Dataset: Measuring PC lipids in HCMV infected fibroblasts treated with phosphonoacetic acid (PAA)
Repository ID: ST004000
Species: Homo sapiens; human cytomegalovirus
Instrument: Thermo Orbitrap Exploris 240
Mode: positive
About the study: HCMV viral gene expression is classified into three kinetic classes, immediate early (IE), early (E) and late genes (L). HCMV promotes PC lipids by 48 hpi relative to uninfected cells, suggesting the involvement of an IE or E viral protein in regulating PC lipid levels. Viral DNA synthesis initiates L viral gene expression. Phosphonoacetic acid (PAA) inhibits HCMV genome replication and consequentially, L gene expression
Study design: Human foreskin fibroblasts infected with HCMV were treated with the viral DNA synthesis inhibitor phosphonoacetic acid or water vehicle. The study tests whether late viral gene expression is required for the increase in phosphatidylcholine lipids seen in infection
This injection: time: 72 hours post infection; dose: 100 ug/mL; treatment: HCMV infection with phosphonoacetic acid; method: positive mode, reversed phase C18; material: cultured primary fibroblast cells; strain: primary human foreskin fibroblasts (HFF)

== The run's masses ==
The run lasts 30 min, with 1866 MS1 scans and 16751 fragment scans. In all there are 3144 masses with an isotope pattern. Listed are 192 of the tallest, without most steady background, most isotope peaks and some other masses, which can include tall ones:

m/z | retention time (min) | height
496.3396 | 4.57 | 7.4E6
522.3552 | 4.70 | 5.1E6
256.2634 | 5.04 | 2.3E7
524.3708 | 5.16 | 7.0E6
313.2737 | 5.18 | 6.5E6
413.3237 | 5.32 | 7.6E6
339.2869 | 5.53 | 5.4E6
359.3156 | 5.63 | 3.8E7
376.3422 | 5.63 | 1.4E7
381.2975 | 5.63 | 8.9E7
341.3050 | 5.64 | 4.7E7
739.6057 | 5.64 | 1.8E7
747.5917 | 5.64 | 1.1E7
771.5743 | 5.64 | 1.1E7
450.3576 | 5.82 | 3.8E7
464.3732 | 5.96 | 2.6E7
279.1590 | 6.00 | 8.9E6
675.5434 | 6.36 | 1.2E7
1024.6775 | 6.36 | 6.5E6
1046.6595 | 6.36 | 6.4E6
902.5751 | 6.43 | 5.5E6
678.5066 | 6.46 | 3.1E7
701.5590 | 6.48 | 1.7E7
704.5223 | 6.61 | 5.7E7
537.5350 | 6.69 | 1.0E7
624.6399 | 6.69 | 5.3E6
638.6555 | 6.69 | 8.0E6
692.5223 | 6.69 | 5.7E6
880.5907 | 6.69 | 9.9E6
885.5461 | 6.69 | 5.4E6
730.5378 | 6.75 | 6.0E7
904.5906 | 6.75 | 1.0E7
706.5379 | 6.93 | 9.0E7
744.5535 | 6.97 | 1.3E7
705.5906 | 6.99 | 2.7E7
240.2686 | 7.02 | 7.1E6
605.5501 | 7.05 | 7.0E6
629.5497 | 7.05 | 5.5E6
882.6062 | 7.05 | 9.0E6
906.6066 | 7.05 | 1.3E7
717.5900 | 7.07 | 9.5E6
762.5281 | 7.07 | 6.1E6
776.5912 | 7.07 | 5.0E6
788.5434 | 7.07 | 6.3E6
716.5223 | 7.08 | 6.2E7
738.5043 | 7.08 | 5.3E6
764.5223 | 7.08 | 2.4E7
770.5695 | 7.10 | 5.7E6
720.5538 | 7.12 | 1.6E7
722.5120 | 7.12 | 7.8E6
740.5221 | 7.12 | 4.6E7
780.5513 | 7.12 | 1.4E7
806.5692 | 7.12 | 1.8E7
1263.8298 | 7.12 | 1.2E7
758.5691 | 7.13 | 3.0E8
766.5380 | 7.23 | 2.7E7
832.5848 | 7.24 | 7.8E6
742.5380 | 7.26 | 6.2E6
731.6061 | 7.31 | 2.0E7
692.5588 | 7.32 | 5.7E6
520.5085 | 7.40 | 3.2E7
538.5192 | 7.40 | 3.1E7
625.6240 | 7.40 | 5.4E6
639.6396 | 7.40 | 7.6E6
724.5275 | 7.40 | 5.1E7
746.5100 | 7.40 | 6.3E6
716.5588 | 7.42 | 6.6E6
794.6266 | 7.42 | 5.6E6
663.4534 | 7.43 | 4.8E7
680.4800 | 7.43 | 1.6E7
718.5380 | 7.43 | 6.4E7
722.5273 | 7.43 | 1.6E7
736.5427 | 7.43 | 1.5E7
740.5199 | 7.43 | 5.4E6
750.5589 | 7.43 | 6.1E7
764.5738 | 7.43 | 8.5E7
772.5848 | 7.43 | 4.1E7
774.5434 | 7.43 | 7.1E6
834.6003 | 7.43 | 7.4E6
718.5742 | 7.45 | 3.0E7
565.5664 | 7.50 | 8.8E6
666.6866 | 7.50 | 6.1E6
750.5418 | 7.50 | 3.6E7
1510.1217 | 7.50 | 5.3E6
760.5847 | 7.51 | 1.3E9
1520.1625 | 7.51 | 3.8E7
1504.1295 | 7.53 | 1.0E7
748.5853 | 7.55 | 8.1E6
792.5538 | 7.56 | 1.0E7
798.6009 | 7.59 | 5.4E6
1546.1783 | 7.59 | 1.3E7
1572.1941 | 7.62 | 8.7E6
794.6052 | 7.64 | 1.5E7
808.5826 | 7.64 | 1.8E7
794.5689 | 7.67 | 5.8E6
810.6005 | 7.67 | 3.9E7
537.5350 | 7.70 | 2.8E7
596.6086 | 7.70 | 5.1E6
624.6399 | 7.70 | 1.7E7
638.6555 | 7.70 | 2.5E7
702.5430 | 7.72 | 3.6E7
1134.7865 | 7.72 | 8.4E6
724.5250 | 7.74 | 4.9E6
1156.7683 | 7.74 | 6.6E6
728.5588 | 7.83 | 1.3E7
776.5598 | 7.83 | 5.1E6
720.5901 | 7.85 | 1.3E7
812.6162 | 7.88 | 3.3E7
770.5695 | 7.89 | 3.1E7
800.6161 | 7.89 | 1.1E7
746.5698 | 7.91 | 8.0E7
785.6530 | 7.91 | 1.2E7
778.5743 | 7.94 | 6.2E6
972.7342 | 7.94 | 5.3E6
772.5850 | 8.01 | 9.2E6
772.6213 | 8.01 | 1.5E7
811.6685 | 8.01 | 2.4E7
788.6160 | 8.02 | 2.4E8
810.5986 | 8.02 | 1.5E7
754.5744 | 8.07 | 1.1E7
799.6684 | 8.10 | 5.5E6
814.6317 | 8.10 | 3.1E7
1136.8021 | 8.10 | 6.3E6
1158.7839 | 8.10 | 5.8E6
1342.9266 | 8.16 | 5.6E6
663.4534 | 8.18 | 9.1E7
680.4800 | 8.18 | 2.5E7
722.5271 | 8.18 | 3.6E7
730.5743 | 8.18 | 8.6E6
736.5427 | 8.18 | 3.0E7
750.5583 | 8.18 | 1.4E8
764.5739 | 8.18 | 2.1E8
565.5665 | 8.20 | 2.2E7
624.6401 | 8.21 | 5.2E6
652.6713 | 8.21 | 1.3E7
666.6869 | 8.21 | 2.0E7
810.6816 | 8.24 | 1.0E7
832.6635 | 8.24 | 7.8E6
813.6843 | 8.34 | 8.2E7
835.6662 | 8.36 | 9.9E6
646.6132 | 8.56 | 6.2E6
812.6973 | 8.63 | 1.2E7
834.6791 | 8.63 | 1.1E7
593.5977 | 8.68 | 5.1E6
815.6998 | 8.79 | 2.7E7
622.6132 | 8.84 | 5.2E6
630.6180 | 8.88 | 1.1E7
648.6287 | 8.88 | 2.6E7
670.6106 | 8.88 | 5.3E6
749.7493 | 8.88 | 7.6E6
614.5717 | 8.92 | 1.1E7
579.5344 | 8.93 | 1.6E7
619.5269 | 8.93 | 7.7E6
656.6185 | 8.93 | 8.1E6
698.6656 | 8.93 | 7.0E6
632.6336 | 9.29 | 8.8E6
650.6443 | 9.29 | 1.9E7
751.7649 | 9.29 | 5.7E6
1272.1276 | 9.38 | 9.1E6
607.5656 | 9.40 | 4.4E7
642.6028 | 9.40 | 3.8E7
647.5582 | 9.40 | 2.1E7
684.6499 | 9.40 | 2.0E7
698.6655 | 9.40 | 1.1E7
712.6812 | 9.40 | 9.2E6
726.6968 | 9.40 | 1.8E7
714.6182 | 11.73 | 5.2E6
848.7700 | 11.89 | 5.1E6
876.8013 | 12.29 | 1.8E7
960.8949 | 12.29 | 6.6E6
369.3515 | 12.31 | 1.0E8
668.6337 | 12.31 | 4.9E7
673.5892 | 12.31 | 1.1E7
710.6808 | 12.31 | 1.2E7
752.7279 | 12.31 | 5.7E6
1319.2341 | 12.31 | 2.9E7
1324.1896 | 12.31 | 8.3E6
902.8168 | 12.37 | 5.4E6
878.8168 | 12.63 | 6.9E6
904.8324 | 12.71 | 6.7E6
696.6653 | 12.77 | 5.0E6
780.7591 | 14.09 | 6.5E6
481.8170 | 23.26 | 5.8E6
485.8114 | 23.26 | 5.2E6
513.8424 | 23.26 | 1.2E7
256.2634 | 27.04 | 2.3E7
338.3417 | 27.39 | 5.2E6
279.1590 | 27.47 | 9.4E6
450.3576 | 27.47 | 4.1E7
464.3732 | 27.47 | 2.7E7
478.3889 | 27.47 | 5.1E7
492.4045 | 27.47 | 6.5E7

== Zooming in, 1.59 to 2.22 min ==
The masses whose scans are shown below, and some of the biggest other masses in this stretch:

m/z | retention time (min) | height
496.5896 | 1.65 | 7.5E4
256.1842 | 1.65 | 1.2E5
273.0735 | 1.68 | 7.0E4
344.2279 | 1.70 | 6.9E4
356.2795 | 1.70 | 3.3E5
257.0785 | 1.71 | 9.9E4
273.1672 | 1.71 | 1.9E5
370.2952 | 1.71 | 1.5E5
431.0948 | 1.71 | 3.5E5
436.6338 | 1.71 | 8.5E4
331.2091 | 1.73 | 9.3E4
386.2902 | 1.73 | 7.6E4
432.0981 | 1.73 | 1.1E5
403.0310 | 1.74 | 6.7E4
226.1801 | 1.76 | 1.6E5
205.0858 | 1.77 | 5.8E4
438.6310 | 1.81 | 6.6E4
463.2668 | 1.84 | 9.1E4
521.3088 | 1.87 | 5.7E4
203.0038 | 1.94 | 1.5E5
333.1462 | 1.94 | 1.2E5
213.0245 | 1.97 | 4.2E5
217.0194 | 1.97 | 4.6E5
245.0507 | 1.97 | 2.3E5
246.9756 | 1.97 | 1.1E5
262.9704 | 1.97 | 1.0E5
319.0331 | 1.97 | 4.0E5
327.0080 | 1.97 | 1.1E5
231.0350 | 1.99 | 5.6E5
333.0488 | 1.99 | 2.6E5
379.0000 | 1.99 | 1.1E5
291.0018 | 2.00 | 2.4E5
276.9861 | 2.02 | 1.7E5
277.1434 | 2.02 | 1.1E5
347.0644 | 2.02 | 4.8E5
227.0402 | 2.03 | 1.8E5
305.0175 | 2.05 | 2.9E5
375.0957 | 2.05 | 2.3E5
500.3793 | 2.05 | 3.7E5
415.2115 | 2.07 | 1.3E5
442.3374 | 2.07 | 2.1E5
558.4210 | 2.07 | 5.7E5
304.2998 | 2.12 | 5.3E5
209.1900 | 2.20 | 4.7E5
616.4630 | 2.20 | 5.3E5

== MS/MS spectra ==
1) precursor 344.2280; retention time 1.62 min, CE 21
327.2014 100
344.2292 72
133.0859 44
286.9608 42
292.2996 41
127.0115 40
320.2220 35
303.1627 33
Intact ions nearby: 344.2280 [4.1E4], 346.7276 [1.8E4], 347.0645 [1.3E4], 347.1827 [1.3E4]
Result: Tentative composition C14H34NO8+.
Peak formulas, by exact mass:
  133.0859 C6H13O3+
  327.2014 C14H31O8+
  344.2292 C14H34NO8+ precursor

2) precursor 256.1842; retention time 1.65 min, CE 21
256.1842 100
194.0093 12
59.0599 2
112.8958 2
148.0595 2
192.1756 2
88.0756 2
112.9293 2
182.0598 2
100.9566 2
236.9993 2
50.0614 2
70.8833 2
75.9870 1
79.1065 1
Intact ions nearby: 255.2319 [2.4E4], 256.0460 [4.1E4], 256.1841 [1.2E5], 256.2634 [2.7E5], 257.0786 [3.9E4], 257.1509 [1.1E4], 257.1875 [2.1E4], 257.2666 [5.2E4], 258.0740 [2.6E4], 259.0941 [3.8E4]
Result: Unknown. The spectrum may be mixed.

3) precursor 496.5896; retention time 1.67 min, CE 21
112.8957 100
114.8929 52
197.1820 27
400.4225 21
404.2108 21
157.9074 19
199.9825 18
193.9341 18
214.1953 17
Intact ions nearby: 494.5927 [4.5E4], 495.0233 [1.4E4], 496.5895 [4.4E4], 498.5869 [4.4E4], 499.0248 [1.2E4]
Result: Likely inorganic or metal-containing ion.

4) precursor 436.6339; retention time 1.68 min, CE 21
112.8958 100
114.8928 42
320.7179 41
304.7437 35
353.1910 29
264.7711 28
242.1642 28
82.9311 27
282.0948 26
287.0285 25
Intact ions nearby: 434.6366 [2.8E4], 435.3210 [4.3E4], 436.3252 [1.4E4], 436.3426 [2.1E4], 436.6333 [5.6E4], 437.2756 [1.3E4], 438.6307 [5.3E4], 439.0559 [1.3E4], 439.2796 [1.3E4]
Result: Likely inorganic or metal-containing ion.

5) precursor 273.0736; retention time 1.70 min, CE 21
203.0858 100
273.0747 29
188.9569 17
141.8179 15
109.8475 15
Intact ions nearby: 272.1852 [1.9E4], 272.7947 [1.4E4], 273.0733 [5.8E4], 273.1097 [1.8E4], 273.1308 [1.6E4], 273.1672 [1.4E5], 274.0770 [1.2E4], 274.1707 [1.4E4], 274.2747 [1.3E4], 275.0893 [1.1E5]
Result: Tentative composition C13H14NaO5+. This ion alone may not settle the call. The spectrum may be mixed.

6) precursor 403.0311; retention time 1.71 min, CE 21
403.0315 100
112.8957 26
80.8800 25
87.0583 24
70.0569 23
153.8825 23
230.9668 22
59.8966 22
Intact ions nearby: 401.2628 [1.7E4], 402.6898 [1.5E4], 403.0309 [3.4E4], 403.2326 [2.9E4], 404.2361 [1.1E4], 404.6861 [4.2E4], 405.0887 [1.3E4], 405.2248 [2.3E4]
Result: Likely inorganic or metal-containing ion. The spectrum may be mixed.

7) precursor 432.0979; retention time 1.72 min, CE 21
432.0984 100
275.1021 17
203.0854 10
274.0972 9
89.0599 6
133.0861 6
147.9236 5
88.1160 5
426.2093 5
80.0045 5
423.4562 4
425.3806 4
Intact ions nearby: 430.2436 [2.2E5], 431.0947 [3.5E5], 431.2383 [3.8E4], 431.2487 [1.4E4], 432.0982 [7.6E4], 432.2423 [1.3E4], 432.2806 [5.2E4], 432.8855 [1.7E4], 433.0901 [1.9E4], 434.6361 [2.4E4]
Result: No annotation.

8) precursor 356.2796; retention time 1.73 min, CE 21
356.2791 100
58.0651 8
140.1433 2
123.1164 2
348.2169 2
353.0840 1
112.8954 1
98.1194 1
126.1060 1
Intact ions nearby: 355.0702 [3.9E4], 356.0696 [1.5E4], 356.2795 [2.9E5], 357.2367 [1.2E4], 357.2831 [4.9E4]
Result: Likely formula C20H37NO4 ([M+H]+, ion C20H38NO4+).
Peak formulas, by exact mass:
  58.0651 C3H8N+
  123.1164 C9H15+
  140.1433 C9H18N+
  356.2791 C20H38NO4+ precursor

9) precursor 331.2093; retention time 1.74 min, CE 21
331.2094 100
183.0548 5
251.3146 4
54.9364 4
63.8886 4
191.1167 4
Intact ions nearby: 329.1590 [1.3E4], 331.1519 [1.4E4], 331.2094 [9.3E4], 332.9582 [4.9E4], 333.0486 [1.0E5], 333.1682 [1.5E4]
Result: Composition C15H32NaO6+; not identified further. This ion alone may not settle the call.

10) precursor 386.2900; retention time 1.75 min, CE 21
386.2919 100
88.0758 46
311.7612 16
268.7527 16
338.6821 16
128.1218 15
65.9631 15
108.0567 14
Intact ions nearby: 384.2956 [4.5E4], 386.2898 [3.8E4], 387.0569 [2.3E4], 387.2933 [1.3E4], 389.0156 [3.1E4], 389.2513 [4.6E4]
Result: Tentative composition C21H40NO5+. This scan alone may not settle the call.

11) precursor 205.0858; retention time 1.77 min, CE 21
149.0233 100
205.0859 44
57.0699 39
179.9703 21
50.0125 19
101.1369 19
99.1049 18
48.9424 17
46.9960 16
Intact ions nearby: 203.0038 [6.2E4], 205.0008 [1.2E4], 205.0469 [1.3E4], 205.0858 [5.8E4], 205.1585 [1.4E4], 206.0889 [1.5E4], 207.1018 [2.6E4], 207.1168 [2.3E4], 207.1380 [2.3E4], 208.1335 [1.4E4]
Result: Composition C12H13O3+; not identified further.
Peak formulas, by exact mass:
  57.0699 C4H9+
  149.0233 C8H5O3+
  205.0859 C12H13O3+ precursor

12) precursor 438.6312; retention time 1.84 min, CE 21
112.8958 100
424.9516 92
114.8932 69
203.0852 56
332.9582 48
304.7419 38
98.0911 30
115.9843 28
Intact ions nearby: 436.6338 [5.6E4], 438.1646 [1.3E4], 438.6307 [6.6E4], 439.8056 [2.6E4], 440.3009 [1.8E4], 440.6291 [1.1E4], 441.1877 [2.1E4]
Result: Likely inorganic or metal-containing ion.

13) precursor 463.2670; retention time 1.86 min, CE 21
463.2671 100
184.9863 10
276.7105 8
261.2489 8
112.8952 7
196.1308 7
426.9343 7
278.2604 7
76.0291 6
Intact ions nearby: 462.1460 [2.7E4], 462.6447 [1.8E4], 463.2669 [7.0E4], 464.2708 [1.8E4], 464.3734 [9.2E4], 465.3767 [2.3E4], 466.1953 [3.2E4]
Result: Tentative composition C21H44KO8+. This ion alone may not settle the call.

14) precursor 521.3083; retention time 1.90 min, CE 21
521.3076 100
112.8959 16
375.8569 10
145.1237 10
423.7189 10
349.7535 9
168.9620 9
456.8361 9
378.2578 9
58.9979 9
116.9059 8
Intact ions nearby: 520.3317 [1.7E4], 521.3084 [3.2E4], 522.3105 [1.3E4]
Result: Composition C24H50KO9+; not identified further. This ion alone may not settle the call.

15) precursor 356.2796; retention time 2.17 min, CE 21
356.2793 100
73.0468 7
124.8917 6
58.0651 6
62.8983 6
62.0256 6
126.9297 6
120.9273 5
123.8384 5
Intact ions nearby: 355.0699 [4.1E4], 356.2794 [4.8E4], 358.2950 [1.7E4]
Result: Tentative composition C20H38NO4+. This scan alone may not settle the call.

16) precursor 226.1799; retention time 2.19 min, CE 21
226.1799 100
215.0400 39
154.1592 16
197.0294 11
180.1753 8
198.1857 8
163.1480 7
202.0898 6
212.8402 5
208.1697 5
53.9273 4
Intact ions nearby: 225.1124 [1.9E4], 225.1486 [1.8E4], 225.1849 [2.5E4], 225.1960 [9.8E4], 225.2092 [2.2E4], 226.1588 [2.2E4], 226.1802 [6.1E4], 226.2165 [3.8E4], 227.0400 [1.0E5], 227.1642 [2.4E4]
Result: Tentative composition C13H24NO2+. The call may need more than this one scan. The spectrum may be mixed.

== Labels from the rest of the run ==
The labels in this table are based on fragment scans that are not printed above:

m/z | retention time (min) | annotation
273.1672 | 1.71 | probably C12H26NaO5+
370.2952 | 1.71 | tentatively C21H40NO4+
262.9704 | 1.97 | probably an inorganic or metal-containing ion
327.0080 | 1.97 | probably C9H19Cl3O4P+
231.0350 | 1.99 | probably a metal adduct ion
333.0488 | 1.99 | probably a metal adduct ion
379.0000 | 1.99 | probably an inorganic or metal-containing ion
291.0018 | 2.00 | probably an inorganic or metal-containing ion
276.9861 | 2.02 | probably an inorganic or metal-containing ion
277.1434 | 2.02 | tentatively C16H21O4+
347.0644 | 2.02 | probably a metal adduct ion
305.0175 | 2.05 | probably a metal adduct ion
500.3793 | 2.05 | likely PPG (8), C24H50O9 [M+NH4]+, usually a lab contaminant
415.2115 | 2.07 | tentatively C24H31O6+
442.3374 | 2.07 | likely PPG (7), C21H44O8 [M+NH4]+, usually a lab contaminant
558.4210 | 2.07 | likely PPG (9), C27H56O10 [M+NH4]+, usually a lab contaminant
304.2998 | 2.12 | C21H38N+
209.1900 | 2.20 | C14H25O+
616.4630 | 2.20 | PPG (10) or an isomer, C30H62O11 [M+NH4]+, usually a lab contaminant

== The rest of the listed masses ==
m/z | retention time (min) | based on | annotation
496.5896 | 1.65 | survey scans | probably an isotope peak of 494.5923
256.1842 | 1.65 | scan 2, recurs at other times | unknown (perhaps background, or a peak's tail)
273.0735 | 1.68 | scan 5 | tentatively C13H14NaO5+ (the spectrum may be mixed)
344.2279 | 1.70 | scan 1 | tentatively C14H34NO8+
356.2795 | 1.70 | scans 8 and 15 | probably C20H37NO4 [M+H]+
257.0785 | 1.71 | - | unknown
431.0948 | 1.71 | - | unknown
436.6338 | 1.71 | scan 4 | probably an inorganic or metal-containing ion
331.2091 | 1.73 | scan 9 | probably C15H32NaO6+
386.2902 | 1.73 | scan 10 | tentatively C21H40NO5+
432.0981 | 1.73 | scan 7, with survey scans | probably an isotope peak of 431.0948
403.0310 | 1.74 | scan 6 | probably an inorganic or metal-containing ion
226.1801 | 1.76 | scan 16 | tentatively C13H24NO2+ (the spectrum may be mixed)
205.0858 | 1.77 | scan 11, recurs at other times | C12H13O3+ (perhaps background, or a peak's tail)
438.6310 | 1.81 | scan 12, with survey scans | probably an isotope peak of 436.6338
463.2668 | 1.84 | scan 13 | tentatively C21H44KO8+
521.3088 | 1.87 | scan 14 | probably C24H50KO9+
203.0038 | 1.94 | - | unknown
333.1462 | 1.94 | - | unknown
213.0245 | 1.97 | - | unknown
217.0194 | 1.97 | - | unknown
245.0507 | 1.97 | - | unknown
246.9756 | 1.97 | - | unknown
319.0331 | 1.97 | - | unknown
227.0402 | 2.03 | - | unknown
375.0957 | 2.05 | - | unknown